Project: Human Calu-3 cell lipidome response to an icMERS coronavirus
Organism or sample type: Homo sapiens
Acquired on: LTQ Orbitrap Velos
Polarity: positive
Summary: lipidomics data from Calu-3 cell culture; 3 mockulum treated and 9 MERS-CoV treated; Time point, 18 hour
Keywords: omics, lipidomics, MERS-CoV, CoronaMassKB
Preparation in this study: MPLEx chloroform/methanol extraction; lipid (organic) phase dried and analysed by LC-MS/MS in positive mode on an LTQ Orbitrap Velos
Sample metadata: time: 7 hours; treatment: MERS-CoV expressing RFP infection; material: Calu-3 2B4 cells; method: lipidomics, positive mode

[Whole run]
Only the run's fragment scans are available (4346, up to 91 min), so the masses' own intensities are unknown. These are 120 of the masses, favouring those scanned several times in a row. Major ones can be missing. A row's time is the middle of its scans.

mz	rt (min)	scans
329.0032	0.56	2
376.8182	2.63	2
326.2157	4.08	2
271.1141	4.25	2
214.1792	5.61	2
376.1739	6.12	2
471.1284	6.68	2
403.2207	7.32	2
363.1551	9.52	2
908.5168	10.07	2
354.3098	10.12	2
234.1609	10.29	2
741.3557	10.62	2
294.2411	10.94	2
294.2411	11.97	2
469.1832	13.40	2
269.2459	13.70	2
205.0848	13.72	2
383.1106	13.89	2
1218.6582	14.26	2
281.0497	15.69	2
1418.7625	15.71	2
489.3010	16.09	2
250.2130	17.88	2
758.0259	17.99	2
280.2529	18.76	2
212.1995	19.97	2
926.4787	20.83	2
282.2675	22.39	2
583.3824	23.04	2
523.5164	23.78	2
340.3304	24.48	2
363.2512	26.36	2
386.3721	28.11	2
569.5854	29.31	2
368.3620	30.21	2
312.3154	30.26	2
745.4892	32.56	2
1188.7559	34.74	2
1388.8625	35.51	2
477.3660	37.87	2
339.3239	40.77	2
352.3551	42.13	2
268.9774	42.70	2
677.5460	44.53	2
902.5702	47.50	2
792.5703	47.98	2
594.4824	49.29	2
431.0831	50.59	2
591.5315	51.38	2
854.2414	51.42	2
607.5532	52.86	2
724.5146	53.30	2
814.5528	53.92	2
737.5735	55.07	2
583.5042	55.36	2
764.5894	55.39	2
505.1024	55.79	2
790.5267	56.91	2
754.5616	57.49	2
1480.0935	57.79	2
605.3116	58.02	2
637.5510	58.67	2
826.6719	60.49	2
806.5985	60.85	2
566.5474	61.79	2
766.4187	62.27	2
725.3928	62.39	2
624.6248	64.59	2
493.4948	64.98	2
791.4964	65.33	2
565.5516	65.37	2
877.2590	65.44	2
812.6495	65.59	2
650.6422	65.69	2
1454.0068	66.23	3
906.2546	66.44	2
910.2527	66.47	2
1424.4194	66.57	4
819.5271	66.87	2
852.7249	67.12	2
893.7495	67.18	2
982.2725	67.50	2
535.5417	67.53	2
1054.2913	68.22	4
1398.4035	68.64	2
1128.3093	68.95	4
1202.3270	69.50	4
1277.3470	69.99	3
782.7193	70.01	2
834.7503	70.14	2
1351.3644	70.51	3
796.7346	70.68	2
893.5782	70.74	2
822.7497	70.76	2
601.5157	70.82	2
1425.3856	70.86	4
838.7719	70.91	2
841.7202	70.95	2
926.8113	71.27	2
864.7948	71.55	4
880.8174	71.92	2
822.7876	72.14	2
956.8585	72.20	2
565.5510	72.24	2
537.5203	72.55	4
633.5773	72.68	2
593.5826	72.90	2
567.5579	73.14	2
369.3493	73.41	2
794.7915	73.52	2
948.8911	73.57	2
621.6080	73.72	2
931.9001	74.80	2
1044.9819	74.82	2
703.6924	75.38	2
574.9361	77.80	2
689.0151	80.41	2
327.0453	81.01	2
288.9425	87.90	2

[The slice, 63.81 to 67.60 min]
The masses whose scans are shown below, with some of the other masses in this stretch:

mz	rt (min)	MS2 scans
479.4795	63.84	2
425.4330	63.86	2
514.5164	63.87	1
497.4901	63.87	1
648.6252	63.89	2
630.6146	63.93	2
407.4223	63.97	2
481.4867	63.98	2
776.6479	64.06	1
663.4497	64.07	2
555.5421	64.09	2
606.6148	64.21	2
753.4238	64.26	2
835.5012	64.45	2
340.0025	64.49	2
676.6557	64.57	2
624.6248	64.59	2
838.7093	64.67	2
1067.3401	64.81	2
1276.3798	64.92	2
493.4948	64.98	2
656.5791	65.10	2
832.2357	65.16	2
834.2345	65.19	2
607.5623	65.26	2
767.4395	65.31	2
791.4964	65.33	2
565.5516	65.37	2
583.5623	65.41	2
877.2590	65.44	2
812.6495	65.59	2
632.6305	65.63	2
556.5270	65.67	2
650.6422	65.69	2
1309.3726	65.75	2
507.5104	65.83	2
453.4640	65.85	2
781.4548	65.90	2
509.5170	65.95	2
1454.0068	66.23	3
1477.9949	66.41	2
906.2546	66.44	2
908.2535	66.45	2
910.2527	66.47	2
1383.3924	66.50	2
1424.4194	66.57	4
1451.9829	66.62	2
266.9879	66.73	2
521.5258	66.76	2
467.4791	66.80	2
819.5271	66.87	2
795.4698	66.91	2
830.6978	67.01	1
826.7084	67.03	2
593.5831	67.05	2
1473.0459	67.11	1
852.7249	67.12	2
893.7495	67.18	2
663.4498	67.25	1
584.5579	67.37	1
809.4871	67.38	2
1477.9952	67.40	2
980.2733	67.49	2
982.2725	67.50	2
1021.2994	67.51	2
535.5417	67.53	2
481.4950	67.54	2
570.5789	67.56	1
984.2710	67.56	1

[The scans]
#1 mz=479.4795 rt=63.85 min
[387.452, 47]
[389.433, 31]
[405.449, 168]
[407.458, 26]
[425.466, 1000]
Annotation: Best ion formula, uncertain: C32H63O2+. A better scan would help confirm this. Some main peaks are unassigned, so the spectrum may be mixed.

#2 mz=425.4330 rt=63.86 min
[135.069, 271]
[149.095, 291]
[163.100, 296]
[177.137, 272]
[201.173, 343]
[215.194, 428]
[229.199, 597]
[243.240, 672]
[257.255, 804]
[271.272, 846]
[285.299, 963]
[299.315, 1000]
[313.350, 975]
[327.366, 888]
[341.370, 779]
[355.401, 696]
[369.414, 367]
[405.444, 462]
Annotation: Best ion formula, uncertain: C28H57O2+. Some main peaks are unassigned, so the spectrum may be mixed.

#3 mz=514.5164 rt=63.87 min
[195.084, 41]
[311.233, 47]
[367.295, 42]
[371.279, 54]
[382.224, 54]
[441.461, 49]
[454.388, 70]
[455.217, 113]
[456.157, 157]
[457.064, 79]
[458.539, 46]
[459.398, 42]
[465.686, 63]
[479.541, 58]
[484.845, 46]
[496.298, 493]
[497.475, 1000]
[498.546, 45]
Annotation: Best ion formula, uncertain: C32H68NO3+. A better scan would help confirm this.

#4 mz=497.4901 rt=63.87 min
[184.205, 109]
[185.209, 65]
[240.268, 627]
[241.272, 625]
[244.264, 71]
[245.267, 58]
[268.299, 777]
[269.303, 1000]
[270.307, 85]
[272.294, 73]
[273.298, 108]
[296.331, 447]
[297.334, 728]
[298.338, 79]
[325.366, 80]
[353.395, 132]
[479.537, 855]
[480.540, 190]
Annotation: Best ion formula, uncertain: C32H65O3+. A better scan would help confirm this.

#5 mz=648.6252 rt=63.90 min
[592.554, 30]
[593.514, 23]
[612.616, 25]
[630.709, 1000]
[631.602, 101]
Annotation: Ion formula C42H82NO3+; adduct and structure open. A better scan would help confirm this.

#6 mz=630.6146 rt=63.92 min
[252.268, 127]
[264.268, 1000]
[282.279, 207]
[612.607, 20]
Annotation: A weak lead: Cer 42:2;O2, C42H81NO3, [M+H-H2O]+.
Assigned peaks: 252.268 = C17H34N+ | 264.268 = C18H34N+ | 282.279 = C18H36NO+

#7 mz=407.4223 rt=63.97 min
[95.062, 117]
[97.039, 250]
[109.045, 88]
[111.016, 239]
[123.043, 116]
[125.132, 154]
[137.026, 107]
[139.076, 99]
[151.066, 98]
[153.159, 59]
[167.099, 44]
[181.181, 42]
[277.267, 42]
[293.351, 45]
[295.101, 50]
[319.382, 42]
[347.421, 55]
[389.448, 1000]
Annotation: Ion formula C28H55O+; adduct and structure open. A better scan would help confirm this. Some main peaks are unassigned, so the spectrum may be mixed.

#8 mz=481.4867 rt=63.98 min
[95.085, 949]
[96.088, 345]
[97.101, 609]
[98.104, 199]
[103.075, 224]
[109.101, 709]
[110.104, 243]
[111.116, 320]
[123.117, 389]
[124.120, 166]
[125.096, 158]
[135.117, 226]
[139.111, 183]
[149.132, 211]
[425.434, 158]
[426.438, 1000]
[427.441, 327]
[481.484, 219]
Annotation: Fragments with one fitting formula: 149.132 C11H17+, 139.111 C9H15O+, 135.117 C10H15+, 125.096 C8H13O+, 123.117 C9H15+, 111.116 C8H15+, 109.101 C8H13+, 103.075 C5H11O2+, 97.101 C7H13+, 95.085 C7H11+. No formula scored well. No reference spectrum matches.

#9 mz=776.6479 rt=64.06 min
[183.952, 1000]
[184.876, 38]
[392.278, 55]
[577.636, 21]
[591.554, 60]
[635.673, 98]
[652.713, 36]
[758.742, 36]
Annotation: Ion formula C44H91NO7P+; adduct and structure open. A better scan would help confirm this.

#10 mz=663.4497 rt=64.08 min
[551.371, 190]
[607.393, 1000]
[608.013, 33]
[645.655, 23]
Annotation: Ion formula C42H64O4P+; adduct and structure open. A better scan would help confirm this.

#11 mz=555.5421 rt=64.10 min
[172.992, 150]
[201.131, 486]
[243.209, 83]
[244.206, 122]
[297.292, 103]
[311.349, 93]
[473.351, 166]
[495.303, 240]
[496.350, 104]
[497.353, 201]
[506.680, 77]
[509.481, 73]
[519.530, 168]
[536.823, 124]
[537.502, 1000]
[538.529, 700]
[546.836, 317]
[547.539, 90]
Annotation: Best ion formula, uncertain: C34H71N2O3+. A better scan would help confirm this.

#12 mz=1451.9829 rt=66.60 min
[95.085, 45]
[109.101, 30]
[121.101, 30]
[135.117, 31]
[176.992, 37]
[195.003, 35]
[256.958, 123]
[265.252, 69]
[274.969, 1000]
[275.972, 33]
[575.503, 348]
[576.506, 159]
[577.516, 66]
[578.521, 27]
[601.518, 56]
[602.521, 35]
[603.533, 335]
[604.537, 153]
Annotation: Ion C79H146NaO17P2+, likely [M+Na]+ of C79H146O17P2; structure open. Likely class: Glycerophospholipids.
Assigned peaks: 95.085 = C7H11+ | 256.958 = C3H8NaO8P2+ | 265.252 = C18H33O+ | 274.969 = C3H10NaO9P2+

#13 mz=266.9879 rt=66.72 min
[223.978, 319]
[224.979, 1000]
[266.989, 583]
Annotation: Reads as inorganic or metal-containing ion.

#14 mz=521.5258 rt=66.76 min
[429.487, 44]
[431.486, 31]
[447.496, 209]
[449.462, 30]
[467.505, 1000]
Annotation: Reads as inorganic or metal-containing ion. A better scan would help confirm this.

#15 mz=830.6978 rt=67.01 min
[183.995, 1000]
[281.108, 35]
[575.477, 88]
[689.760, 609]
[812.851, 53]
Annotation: Best ion formula, uncertain: C48H97NO7P+. A better scan would help confirm this.

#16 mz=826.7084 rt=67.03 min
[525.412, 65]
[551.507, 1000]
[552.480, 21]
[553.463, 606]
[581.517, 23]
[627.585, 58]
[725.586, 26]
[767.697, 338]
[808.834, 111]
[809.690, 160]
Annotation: Ion formula C49H96NO8+; adduct and structure open. A better scan would help confirm this.

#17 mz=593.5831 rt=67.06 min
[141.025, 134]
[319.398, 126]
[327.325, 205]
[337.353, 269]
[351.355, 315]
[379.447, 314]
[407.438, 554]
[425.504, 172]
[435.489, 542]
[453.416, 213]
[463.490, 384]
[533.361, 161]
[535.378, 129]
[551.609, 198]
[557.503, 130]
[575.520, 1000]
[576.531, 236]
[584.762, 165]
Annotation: Best ion formula, uncertain: C39H77O3+. A better scan would help confirm this.

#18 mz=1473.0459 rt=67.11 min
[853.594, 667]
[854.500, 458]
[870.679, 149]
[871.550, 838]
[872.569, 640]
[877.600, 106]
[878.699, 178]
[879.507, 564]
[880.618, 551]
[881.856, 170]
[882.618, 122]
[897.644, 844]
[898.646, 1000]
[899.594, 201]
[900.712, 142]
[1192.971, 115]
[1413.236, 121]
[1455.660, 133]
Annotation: Best ion formula, uncertain: C81H152NO17P2+. Some main peaks are unassigned, so the spectrum may be mixed.

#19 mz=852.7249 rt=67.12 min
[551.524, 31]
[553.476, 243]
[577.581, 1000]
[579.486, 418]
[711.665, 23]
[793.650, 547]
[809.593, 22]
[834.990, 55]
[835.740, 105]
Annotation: Best ion formula, uncertain: C51H98NO8+. A better scan would help confirm this.

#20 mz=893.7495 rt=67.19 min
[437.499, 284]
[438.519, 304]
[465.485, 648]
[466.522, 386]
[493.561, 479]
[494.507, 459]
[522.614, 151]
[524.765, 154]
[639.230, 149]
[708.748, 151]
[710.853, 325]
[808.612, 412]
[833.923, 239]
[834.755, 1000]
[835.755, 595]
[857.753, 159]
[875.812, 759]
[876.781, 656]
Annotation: Best ion formula, uncertain: C53H101N2O8+. This ion alone may not settle the call.

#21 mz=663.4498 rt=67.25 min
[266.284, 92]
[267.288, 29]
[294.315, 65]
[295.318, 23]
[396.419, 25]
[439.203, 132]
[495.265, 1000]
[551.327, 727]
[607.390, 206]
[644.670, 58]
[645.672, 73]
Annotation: [M+H]+ of C42H63O4P; probably Tris(2,4-di-tert-butylphenyl)phosphate, CC(C)(C)c1ccc(OP(=O)(Oc2ccc(C(C)(C)C)cc2C(C)(C)C)Oc2ccc(C(C)(C)C)cc2C(C)(C)C)c(C(C)(C)C)c1 or a near isomer. Likely class: Organic phosphoric acids and derivatives.
Structure candidates for C42H63O4P [M+H]+, most likely first: Tris(2,4-di-tert-butylphenyl)phosphate, CC(C)(C)c1ccc(OP(=O)(Oc2ccc(C(C)(C)C)cc2C(C)(C)C)Oc2ccc(C(C)(C)C)cc2C(C)(C)C)c(C(C)(C)C)c1 (0.39) | tris(3,5-ditert-butylphenyl) phosphate, CC(C)(C)c1cc(OP(=O)(Oc2cc(C(C)(C)C)cc(C(C)(C)C)c2)Oc2cc(C(C)(C)C)cc(C(C)(C)C)c2)cc(C(C)(C)C)c1 (0.04) | not listed (0.57)
Assigned peaks: 439.203 = C26H32O4P+ | 495.265 = C30H40O4P+ | 551.327 = C34H48O4P+ | 607.390 = C38H56O4P+ loss of C4H8

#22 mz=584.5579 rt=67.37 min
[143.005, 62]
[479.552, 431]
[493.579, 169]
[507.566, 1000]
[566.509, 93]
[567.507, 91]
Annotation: Best ion formula, uncertain: C36H74NO4+. Some main peaks are unassigned, so the spectrum may be mixed.

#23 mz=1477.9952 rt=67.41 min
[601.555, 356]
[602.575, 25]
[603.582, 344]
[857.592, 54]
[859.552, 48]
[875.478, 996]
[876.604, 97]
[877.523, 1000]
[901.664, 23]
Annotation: Best ion formula, uncertain: C81H148NaO17P2+. A better scan would help confirm this. Some main peaks are unassigned, so the spectrum may be mixed.

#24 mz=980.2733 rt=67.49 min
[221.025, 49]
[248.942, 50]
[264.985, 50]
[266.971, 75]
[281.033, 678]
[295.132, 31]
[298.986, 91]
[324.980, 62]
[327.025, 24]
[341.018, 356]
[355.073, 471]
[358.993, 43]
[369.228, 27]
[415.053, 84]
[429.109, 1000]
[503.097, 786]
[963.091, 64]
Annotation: Reads as siloxane background ion. A better scan would help confirm this.

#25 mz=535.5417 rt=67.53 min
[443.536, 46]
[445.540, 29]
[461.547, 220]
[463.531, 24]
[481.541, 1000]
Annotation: Reads as inorganic or metal-containing ion. A better scan would help confirm this.

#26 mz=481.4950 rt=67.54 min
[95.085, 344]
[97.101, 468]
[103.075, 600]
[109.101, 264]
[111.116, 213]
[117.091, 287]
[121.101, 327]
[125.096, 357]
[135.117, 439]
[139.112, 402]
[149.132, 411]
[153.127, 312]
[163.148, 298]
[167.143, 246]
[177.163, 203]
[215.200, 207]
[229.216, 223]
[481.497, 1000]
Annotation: Best ion formula, uncertain: C32H65O2+. Likely class: Fatty Acyls.
Assigned peaks: 95.085 = C7H11+ | 97.101 = C7H13+ | 103.075 = C5H11O2+ | 109.101 = C8H13+ | 111.116 = C8H15+ | 117.091 = C6H13O2+ | 121.101 = C9H13+ | 125.096 = C8H13O+ | 135.117 = C10H15+ | 139.112 = C9H15O+ | 149.132 = C11H17+ | 153.127 = C10H17O+ | 163.148 = C12H19+ | 167.143 = C11H19O+ | 177.163 = C13H21+ | 215.200 = C13H27O2+ | 229.216 = C14H29O2+ | 481.497 = C32H65O2+ (precursor)

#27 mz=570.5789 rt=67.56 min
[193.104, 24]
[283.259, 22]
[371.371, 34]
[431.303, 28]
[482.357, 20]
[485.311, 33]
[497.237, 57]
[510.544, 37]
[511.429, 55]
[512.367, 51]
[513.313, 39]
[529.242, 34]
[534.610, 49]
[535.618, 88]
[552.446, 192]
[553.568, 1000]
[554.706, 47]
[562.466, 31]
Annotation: Best ion formula, uncertain: C36H76NO3+. A better scan would help confirm this. Some main peaks are unassigned, so the spectrum may be mixed.

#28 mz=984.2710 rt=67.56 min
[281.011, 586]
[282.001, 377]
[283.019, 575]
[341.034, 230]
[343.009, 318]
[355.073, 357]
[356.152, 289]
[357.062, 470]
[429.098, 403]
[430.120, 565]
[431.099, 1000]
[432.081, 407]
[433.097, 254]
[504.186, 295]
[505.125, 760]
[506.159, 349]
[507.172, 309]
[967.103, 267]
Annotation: Reads as siloxane background ion. A better scan would help confirm this.

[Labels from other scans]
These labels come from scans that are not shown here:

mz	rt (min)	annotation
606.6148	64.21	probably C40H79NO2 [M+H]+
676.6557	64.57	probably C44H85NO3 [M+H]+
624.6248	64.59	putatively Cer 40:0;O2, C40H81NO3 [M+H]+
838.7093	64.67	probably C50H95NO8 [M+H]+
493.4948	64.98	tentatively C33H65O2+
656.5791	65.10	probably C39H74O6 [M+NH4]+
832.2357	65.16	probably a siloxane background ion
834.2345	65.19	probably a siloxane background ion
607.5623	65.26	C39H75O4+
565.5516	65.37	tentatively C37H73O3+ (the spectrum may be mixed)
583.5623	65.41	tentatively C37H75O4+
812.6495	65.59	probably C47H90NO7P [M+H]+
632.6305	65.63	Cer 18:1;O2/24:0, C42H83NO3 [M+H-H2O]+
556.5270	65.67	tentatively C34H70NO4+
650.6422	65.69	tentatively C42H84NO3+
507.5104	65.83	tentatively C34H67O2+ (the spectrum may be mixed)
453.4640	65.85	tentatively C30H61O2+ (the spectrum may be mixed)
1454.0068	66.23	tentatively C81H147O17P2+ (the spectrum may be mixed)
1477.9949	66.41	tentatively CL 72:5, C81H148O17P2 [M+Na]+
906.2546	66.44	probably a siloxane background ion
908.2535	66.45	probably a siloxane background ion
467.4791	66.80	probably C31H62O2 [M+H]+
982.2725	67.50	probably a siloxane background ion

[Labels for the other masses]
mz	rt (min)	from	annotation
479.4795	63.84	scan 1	tentatively C32H63O2+ (the spectrum may be mixed)
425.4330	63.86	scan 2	tentatively C28H57O2+ (the spectrum may be mixed)
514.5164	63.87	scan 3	tentatively C32H68NO3+
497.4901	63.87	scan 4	tentatively C32H65O3+
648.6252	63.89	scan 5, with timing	probably [M+H]+ of the molecule that gives 630.6146 (tentatively Cer 42:2;O2)
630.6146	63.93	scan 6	tentatively Cer 42:2;O2, C42H81NO3 [M+H-H2O]+
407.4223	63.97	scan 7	probably C28H55O+ (the spectrum may be mixed)
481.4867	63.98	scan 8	unknown
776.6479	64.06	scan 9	probably C44H91NO7P+
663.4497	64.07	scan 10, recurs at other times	probably C42H64O4P+ (perhaps background, or a peak's tail)
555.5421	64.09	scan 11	tentatively C34H71N2O3+
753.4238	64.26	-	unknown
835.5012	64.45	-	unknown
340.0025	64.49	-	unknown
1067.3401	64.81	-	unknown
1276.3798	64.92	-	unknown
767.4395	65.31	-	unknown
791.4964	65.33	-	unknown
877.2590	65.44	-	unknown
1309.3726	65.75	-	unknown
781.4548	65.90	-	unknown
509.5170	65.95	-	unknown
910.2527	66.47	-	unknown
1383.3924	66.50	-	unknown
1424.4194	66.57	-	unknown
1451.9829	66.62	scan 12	probably C79H146O17P2 [M+Na]+
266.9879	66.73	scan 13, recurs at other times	probably an inorganic or metal-containing ion (perhaps background, or a peak's tail)
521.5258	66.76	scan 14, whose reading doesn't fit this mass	unknown
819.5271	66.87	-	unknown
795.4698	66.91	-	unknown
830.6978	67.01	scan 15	tentatively C48H97NO7P+
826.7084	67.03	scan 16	probably C49H96NO8+
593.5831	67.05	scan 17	tentatively C39H77O3+
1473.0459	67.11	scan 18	tentatively C81H152NO17P2+ (the spectrum may be mixed)
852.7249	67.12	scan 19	tentatively C51H98NO8+
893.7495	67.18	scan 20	tentatively C53H101N2O8+
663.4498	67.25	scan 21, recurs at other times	likely Tris(2,4-di-tert-butylphenyl)phosphate or an isomer, C42H63O4P [M+H]+, usually a lab contaminant (perhaps background, or a peak's tail)
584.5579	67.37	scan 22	tentatively C36H74NO4+ (the spectrum may be mixed)
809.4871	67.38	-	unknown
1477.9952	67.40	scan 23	tentatively C81H148NaO17P2+ (the spectrum may be mixed)
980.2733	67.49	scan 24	probably a siloxane background ion
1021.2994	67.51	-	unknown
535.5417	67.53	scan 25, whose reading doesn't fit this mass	unknown
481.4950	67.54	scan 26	tentatively C32H65O2+
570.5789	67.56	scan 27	tentatively C36H76NO3+ (the spectrum may be mixed)
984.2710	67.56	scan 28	probably a siloxane background ion

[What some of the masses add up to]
- At 63.93 min, 2 masses probably come from one molecule, tentatively Cer 42:2;O2 (C42H81NO3): 630.6146 [M+H-H2O]+ and 648.6252 [M+H]+.